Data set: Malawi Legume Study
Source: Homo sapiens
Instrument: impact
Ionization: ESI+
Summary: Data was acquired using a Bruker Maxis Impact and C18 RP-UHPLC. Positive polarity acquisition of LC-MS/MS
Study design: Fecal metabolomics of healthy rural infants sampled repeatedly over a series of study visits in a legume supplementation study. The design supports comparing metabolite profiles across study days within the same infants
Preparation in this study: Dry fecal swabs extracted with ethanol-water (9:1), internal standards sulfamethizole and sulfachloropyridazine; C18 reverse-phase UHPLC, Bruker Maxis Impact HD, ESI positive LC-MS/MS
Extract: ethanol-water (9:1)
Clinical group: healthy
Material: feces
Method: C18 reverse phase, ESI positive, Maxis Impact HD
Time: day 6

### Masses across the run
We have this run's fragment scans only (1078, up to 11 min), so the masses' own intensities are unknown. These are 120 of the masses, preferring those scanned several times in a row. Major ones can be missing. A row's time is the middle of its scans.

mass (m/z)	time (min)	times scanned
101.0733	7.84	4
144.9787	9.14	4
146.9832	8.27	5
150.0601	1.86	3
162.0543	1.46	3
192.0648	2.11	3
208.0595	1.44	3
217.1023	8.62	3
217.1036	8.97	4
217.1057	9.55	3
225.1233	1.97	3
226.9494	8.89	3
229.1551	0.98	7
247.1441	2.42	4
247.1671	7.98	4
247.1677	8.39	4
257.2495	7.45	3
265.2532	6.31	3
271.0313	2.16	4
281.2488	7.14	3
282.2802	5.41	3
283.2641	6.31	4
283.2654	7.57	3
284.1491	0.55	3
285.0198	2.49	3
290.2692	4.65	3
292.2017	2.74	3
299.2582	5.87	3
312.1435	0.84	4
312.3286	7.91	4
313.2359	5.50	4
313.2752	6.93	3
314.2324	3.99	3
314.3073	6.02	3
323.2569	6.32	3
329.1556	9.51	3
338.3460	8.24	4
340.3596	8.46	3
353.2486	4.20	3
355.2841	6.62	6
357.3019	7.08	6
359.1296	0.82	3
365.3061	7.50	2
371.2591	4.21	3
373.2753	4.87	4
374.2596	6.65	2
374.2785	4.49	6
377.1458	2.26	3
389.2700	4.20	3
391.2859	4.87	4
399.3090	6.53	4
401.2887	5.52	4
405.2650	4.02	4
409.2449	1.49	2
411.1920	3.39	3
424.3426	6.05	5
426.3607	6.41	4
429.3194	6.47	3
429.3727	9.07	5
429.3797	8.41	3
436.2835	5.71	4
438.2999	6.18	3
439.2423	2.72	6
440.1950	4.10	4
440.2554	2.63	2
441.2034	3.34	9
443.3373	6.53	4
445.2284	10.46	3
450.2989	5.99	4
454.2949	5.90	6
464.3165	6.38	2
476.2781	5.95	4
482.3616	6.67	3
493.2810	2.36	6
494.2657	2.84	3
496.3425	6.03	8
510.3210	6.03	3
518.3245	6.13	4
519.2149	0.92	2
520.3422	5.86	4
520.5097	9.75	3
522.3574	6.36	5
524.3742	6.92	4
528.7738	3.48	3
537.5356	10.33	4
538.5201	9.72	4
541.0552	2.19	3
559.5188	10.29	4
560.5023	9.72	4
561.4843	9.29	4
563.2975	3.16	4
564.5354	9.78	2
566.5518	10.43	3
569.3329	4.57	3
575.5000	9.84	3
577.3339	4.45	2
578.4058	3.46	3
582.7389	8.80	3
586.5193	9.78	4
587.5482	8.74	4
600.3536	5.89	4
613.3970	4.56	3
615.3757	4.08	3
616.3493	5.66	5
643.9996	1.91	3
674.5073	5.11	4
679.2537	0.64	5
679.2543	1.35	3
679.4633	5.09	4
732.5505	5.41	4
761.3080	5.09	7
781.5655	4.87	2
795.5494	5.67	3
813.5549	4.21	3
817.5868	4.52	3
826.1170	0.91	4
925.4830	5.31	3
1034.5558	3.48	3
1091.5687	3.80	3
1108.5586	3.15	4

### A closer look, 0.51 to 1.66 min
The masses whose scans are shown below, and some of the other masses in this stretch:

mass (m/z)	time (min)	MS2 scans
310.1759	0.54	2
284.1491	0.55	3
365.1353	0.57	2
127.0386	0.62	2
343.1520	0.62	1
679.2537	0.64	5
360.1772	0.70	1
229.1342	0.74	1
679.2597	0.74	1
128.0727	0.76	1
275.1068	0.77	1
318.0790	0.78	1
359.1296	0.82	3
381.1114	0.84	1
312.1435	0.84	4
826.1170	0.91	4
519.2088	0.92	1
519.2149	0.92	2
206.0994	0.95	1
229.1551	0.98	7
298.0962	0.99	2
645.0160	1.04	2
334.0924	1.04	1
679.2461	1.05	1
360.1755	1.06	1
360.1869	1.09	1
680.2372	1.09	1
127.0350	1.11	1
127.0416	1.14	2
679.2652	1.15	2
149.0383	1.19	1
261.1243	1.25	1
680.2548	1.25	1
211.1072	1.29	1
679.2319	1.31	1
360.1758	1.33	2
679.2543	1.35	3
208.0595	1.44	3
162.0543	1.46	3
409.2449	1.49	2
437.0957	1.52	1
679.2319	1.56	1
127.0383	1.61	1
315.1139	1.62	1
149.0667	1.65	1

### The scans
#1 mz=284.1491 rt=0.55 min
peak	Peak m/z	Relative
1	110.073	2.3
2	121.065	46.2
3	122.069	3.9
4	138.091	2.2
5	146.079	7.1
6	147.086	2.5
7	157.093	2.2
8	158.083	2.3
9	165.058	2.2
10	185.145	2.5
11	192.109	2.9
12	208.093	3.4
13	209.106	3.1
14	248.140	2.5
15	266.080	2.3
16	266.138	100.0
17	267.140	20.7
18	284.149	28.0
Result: C14H22NO5+; most likely C14H21NO5 as [M+H]+. No structure assigned. A better scan would help confirm this. Estimated probability 0.74.
Chance of each structure for C14H21NO5 [M+H]+:
  3,4,5,6-tetrahydroxy-2-(2-phenylethylamino)hexanal, O=CC(NCCc1ccccc1)C(O)C(O)C(O)CO 0.10
  OCC1OC(O)(CNCCc2ccccc2)C(O)C1O (in silico) 0.04
  OC1COC(O)(CNCCc2ccccc2)C(O)C1O (in silico) 0.04
  something else 0.82
Annotated peaks:
  121.065 C8H9O+
  266.138 C14H20NO4+ (H2O lost)
  284.149 C14H22NO5+ (precursor)

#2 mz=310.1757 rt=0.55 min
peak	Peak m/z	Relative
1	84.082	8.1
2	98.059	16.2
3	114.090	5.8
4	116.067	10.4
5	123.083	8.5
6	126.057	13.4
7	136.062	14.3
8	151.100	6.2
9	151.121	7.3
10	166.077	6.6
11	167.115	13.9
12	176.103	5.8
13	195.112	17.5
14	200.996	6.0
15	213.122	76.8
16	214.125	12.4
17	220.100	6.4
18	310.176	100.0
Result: Tentative composition C15H24N3O4+. A better scan would help confirm this. Estimated probability 0.65.
Chance of each structure for C15H23N3O4 [M+H]+:
  Pro-Pro-Pro, O=C(O)C1CCCN1C(=O)C1CCCN1C(=O)C1CCCN1 0.12
  something else 0.88
Annotated peaks:
  84.082 C5H10N+
  98.059 C5H8NO+
  136.062 C7H8N2O+•
  176.103 C6H14N3O3+
  195.112 C10H15N2O2+
  213.122 C10H17N2O3+ (C5H7NO lost)
  310.176 C15H24N3O4+ (precursor)

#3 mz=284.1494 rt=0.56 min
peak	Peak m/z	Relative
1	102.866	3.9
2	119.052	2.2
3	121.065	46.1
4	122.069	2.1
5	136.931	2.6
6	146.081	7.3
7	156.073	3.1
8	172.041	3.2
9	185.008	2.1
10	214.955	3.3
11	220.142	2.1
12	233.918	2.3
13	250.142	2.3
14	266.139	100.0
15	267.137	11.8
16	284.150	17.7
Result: C14H22NO5+; most likely C14H21NO5 as [M+H]+. No structure assigned. A better scan would help confirm this. Estimated probability 0.78.
Chance of each structure for C14H21NO5 [M+H]+:
  3,4,5,6-tetrahydroxy-2-(2-phenylethylamino)hexanal, O=CC(NCCc1ccccc1)C(O)C(O)C(O)CO 0.10
  OCC1OC(O)(CNCCc2ccccc2)C(O)C1O (in silico) 0.04
  OC1COC(O)(CNCCc2ccccc2)C(O)C1O (in silico) 0.04
  something else 0.82
Annotated peaks:
  121.065 C8H9O+
  146.081 C6H12NO3+
  266.139 C14H20NO4+ (H2O lost)
  284.150 C14H22NO5+ (precursor)

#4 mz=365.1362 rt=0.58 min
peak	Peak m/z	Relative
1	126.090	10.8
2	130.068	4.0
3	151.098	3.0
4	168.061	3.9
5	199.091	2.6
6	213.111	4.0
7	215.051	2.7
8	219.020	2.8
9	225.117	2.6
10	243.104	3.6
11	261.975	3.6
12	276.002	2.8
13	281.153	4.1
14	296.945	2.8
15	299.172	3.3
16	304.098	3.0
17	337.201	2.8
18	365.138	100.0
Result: Tentative composition C20H22NaO5+. Another ion of the same compound would help confirm this.

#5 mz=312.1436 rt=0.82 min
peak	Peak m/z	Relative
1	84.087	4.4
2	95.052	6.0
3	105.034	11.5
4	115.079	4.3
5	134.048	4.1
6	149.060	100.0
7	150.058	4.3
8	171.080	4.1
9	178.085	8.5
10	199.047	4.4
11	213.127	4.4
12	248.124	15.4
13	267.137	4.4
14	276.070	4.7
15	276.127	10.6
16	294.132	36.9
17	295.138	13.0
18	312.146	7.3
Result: C15H22NO6+; most likely C15H21NO6 as [M+H]+. No structure assigned. A better scan would help confirm this. Estimated probability 0.70.
Annotated peaks:
  105.034 C7H5O+
  149.060 C9H9O2+
  171.080 C12H11O+
  178.085 C10H12NO2+
  294.132 C15H20NO5+ (H2O lost)
  312.146 C15H22NO6+ (precursor)

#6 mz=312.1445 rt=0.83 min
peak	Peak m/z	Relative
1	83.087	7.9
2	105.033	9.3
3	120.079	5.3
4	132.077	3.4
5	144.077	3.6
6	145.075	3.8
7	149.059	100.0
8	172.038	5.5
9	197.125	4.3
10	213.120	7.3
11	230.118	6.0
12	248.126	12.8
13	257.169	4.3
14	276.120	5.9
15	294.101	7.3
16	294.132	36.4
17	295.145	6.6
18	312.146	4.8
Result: Composition C15H22NO6+; not identified further. Estimated probability 0.98.
Annotated peaks:
  83.087 C6H11+
  105.033 C7H5O+
  149.059 C9H9O2+
  230.118 C14H16NO2+
  312.146 C15H22NO6+ (precursor)

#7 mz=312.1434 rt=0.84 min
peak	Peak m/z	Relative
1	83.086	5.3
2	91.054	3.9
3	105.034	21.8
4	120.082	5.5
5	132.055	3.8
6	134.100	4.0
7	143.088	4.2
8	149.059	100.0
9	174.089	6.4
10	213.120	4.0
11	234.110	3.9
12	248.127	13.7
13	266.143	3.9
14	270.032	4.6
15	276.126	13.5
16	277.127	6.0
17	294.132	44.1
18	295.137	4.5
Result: Composition C15H22NO6+; not identified further. Estimated probability 0.98.
Chance of each structure for C15H21NO6 [M+H]+:
  Cc1ccc(C)c(C(=O)NC2COC(O)C(O)C2(C)O)c1O 0.19
  O=C(OCCN1CC(O)C(O)C(O)C1CO)c1ccccc1 (in silico) 0.16
  something else 0.65
Annotated peaks:
  83.086 C6H11+
  105.034 C7H5O+
  120.082 C8H10N+
  149.059 C9H9O2+
  248.127 C14H18NO3+ (CH2O2 + H2O lost)
  294.132 C15H20NO5+ (H2O lost)

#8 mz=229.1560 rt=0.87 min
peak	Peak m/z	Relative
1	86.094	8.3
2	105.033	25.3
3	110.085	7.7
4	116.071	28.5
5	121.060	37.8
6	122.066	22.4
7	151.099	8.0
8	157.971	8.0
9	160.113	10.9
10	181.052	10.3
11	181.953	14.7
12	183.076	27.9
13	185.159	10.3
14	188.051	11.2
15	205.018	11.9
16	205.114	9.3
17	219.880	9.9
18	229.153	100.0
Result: Small ions: 116.071 C5H10NO2+.

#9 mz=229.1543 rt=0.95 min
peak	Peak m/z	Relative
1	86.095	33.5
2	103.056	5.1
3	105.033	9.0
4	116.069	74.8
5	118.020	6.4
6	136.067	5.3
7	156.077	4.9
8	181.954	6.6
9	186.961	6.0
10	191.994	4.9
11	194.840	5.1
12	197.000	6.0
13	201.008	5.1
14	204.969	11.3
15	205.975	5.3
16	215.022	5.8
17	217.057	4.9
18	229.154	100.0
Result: Composition C11H21N2O3+; not identified further. A better scan would help confirm this.

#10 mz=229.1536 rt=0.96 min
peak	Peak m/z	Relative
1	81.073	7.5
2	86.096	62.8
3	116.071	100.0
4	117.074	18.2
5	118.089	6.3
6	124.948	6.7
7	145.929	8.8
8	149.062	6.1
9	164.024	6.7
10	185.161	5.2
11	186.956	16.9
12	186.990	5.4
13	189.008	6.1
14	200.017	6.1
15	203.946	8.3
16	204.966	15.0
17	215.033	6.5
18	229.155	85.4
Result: C11H21N2O3+; most likely C11H20N2O3 as [M+H]+. No structure assigned. Estimated probability 0.82. Class: Carboxylic acids and derivatives. A better scan would help confirm this.
Chance of each structure for C11H20N2O3 [M+H]+:
  H-Ile-Pro-OH, CCC(C)C(N)C(=O)N1CCCC1C(=O)O 0.16
  Leucylproline, CC(C)CC(N)C(=O)N1CCCC1C(=O)O 0.11
  something else 0.73
Annotated peaks:
  86.096 C5H12N+
  116.071 C5H10NO2+
  229.155 C11H21N2O3+ (precursor)

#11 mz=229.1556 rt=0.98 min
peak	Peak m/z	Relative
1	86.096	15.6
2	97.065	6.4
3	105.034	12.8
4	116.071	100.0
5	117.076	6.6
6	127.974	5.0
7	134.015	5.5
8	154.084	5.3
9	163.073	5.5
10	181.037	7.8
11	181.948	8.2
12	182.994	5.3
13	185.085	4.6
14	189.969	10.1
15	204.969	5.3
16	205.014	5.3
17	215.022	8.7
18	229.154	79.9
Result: C11H21N2O3+; most likely C11H20N2O3 as [M+H]+. No structure assigned. Estimated probability 0.95.
Chance of each structure for C11H20N2O3 [M+H]+:
  H-Ile-Pro-OH, CCC(C)C(N)C(=O)N1CCCC1C(=O)O 0.08
  Leucylproline, CC(C)CC(N)C(=O)N1CCCC1C(=O)O 0.03
  something else 0.89
Annotated peaks:
  86.096 C5H12N+
  97.065 C6H9O+
  105.034 C7H5O+
  116.071 C5H10NO2+
  229.154 C11H21N2O3+ (precursor)

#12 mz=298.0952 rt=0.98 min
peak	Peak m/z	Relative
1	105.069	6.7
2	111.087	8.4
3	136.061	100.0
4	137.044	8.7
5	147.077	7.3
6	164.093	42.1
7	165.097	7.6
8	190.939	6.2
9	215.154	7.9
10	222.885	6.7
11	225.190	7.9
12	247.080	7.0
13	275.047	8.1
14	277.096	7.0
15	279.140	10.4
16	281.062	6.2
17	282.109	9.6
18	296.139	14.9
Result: Formula candidates: C13H16NO7+, score 0.12.

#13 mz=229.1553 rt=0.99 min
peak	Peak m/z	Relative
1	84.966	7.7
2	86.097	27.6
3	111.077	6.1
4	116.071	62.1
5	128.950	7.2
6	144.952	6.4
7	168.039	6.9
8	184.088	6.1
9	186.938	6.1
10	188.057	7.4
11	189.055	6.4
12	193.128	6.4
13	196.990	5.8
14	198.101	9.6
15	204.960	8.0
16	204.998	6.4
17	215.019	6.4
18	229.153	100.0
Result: Small ions: 116.071 C5H10NO2+, 86.097 C5H12N+. Commonly read as 86.097 (leucine or isoleucine immonium), though other structures fit.

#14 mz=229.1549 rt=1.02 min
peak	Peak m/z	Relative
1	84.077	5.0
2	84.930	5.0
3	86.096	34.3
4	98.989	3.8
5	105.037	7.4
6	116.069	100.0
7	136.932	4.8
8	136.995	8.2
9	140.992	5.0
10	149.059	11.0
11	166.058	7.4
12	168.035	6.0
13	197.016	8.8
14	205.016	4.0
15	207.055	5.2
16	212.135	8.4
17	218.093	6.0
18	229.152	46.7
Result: Composition C11H21N2O3+; not identified further. A better scan would help confirm this.

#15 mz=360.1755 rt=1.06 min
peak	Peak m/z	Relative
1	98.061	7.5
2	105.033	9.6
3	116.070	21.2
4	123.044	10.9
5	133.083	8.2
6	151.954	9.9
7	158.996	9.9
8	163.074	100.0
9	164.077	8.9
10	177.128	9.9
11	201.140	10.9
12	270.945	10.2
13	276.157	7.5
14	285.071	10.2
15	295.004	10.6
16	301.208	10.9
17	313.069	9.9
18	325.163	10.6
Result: Small ions: 116.070 C5H10NO2+, 98.061 C5H8NO+. Formula candidates: C19H26N3O2S+, score 0.24.

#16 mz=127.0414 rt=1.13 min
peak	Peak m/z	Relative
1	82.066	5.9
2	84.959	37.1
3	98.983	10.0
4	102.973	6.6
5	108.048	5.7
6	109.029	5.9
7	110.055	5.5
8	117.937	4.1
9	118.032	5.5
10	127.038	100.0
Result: Likely inorganic or metal-containing ion. A better scan would help confirm this. Estimated probability 0.68.

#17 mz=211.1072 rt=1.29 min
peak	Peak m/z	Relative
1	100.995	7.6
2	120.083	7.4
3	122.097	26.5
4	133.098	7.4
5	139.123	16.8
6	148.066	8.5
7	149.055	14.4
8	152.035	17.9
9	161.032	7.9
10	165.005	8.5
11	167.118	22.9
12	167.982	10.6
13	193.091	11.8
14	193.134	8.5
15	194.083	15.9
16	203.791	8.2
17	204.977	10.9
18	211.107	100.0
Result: Tentative composition C10H15N2O3+. This spectrum alone may not be enough to confirm it.

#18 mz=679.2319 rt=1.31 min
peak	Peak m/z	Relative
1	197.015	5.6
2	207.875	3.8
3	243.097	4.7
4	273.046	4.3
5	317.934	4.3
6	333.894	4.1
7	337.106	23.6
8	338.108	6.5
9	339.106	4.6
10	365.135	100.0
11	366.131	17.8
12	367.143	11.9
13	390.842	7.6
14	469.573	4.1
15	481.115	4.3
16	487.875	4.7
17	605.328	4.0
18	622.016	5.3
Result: Formula candidates: C26H39N4O17+, score 0.08.

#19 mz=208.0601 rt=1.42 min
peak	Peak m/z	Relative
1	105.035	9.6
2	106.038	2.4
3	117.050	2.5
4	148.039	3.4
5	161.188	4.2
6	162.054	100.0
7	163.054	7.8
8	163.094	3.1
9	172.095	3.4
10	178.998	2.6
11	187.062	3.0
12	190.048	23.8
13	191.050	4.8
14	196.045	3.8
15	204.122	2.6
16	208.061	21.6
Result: C10H10NO4+; most likely C10H9NO4 as [M+H]+. No structure assigned. A better scan would help confirm this. Estimated probability 0.84.
Annotated peaks:
  105.035 C7H5O+
  162.054 C9H8NO2+ (CH2O2 lost)
  208.061 C10H10NO4+ (precursor)

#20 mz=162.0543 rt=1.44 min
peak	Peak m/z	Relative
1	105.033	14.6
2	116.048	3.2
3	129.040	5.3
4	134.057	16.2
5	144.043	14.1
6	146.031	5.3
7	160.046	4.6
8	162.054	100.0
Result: Tentative composition C9H8NO2+. A better scan would help confirm this.

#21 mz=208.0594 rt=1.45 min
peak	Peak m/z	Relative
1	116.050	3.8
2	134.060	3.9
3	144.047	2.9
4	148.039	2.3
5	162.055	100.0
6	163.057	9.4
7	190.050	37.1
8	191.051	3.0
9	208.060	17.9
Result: C10H10NO4+; most likely C10H9NO4 as [M+H]+. No structure assigned. Estimated probability 0.98.
Chance of each structure for C10H9NO4 [M+H]+:
  2-(6-hydroxy-2-oxo-1,3-dihydroindol-3-yl)acetic acid, O=C(O)CC1C(=O)Nc2cc(O)ccc21 0.08
  2-(7-hydroxy-2-oxo-1,3-dihydroindol-3-yl)acetic acid, O=C(O)CC1C(=O)Nc2c(O)cccc21 0.07
  2-(5-hydroxy-2-oxo-1,3-dihydroindol-3-yl)acetic acid, O=C(O)CC1C(=O)Nc2ccc(O)cc21 (in silico) 0.05
  something else 0.80
Annotated peaks:
  162.055 C9H8NO2+ (CH2O2 lost)
  190.050 C10H8NO3+ (H2O lost)
  208.060 C10H10NO4+ (precursor)

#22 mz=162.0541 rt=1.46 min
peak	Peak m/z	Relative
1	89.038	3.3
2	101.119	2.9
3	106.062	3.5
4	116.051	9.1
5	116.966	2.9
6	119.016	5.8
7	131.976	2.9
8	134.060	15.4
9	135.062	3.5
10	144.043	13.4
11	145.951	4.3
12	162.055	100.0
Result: Neutral losses: H2O to 144.043, CO to 134.060.

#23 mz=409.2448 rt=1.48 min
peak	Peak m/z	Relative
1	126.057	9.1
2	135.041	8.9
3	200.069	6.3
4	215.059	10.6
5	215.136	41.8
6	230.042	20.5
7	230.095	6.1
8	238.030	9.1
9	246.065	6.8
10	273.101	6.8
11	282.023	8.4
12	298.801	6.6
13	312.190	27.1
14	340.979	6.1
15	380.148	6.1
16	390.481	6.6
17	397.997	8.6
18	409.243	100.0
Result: Tentative composition C20H33N4O5+. A better scan would help confirm this.

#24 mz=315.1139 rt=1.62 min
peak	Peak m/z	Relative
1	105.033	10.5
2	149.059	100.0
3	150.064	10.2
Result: Formula candidates: C12H19N4O4S+, score 0.08.

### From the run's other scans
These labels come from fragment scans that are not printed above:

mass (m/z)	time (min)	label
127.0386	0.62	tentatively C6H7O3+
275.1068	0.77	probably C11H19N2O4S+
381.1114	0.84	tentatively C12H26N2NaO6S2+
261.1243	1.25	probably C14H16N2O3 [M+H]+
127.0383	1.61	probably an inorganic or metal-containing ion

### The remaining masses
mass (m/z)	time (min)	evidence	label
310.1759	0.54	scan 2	tentatively C15H24N3O4+
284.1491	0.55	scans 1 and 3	probably C14H21NO5 [M+H]+
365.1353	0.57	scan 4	tentatively C20H22NaO5+
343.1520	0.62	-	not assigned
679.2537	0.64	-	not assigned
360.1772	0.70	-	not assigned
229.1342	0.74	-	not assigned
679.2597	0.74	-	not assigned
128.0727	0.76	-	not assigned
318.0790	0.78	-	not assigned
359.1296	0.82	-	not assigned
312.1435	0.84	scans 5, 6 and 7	probably C15H21NO6 [M+H]+
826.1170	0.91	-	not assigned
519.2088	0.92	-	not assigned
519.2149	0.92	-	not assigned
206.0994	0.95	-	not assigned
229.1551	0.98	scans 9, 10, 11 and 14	probably C11H20N2O3 [M+H]+
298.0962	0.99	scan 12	not assigned
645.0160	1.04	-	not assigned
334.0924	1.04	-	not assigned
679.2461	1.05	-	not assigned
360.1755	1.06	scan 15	not assigned
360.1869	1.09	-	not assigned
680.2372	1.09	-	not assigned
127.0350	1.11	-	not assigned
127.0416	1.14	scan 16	probably an inorganic or metal-containing ion
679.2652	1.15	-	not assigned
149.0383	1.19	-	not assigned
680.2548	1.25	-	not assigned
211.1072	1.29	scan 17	tentatively C10H15N2O3+
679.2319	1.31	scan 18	not assigned
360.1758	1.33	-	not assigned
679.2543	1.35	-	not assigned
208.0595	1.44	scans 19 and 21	probably C10H9NO4 [M+H]+
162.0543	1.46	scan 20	tentatively C9H8NO2+
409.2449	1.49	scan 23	tentatively C20H33N4O5+
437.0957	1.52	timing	probably [2M+Na]+ of the molecule that gives 208.0595 (C10H9NO4)
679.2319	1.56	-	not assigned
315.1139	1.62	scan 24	not assigned
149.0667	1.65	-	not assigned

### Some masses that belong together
- At 1.44 min, 2 masses probably come from one molecule, C10H9NO4: 208.0595 [M+H]+ and 437.0957 [2M+Na]+.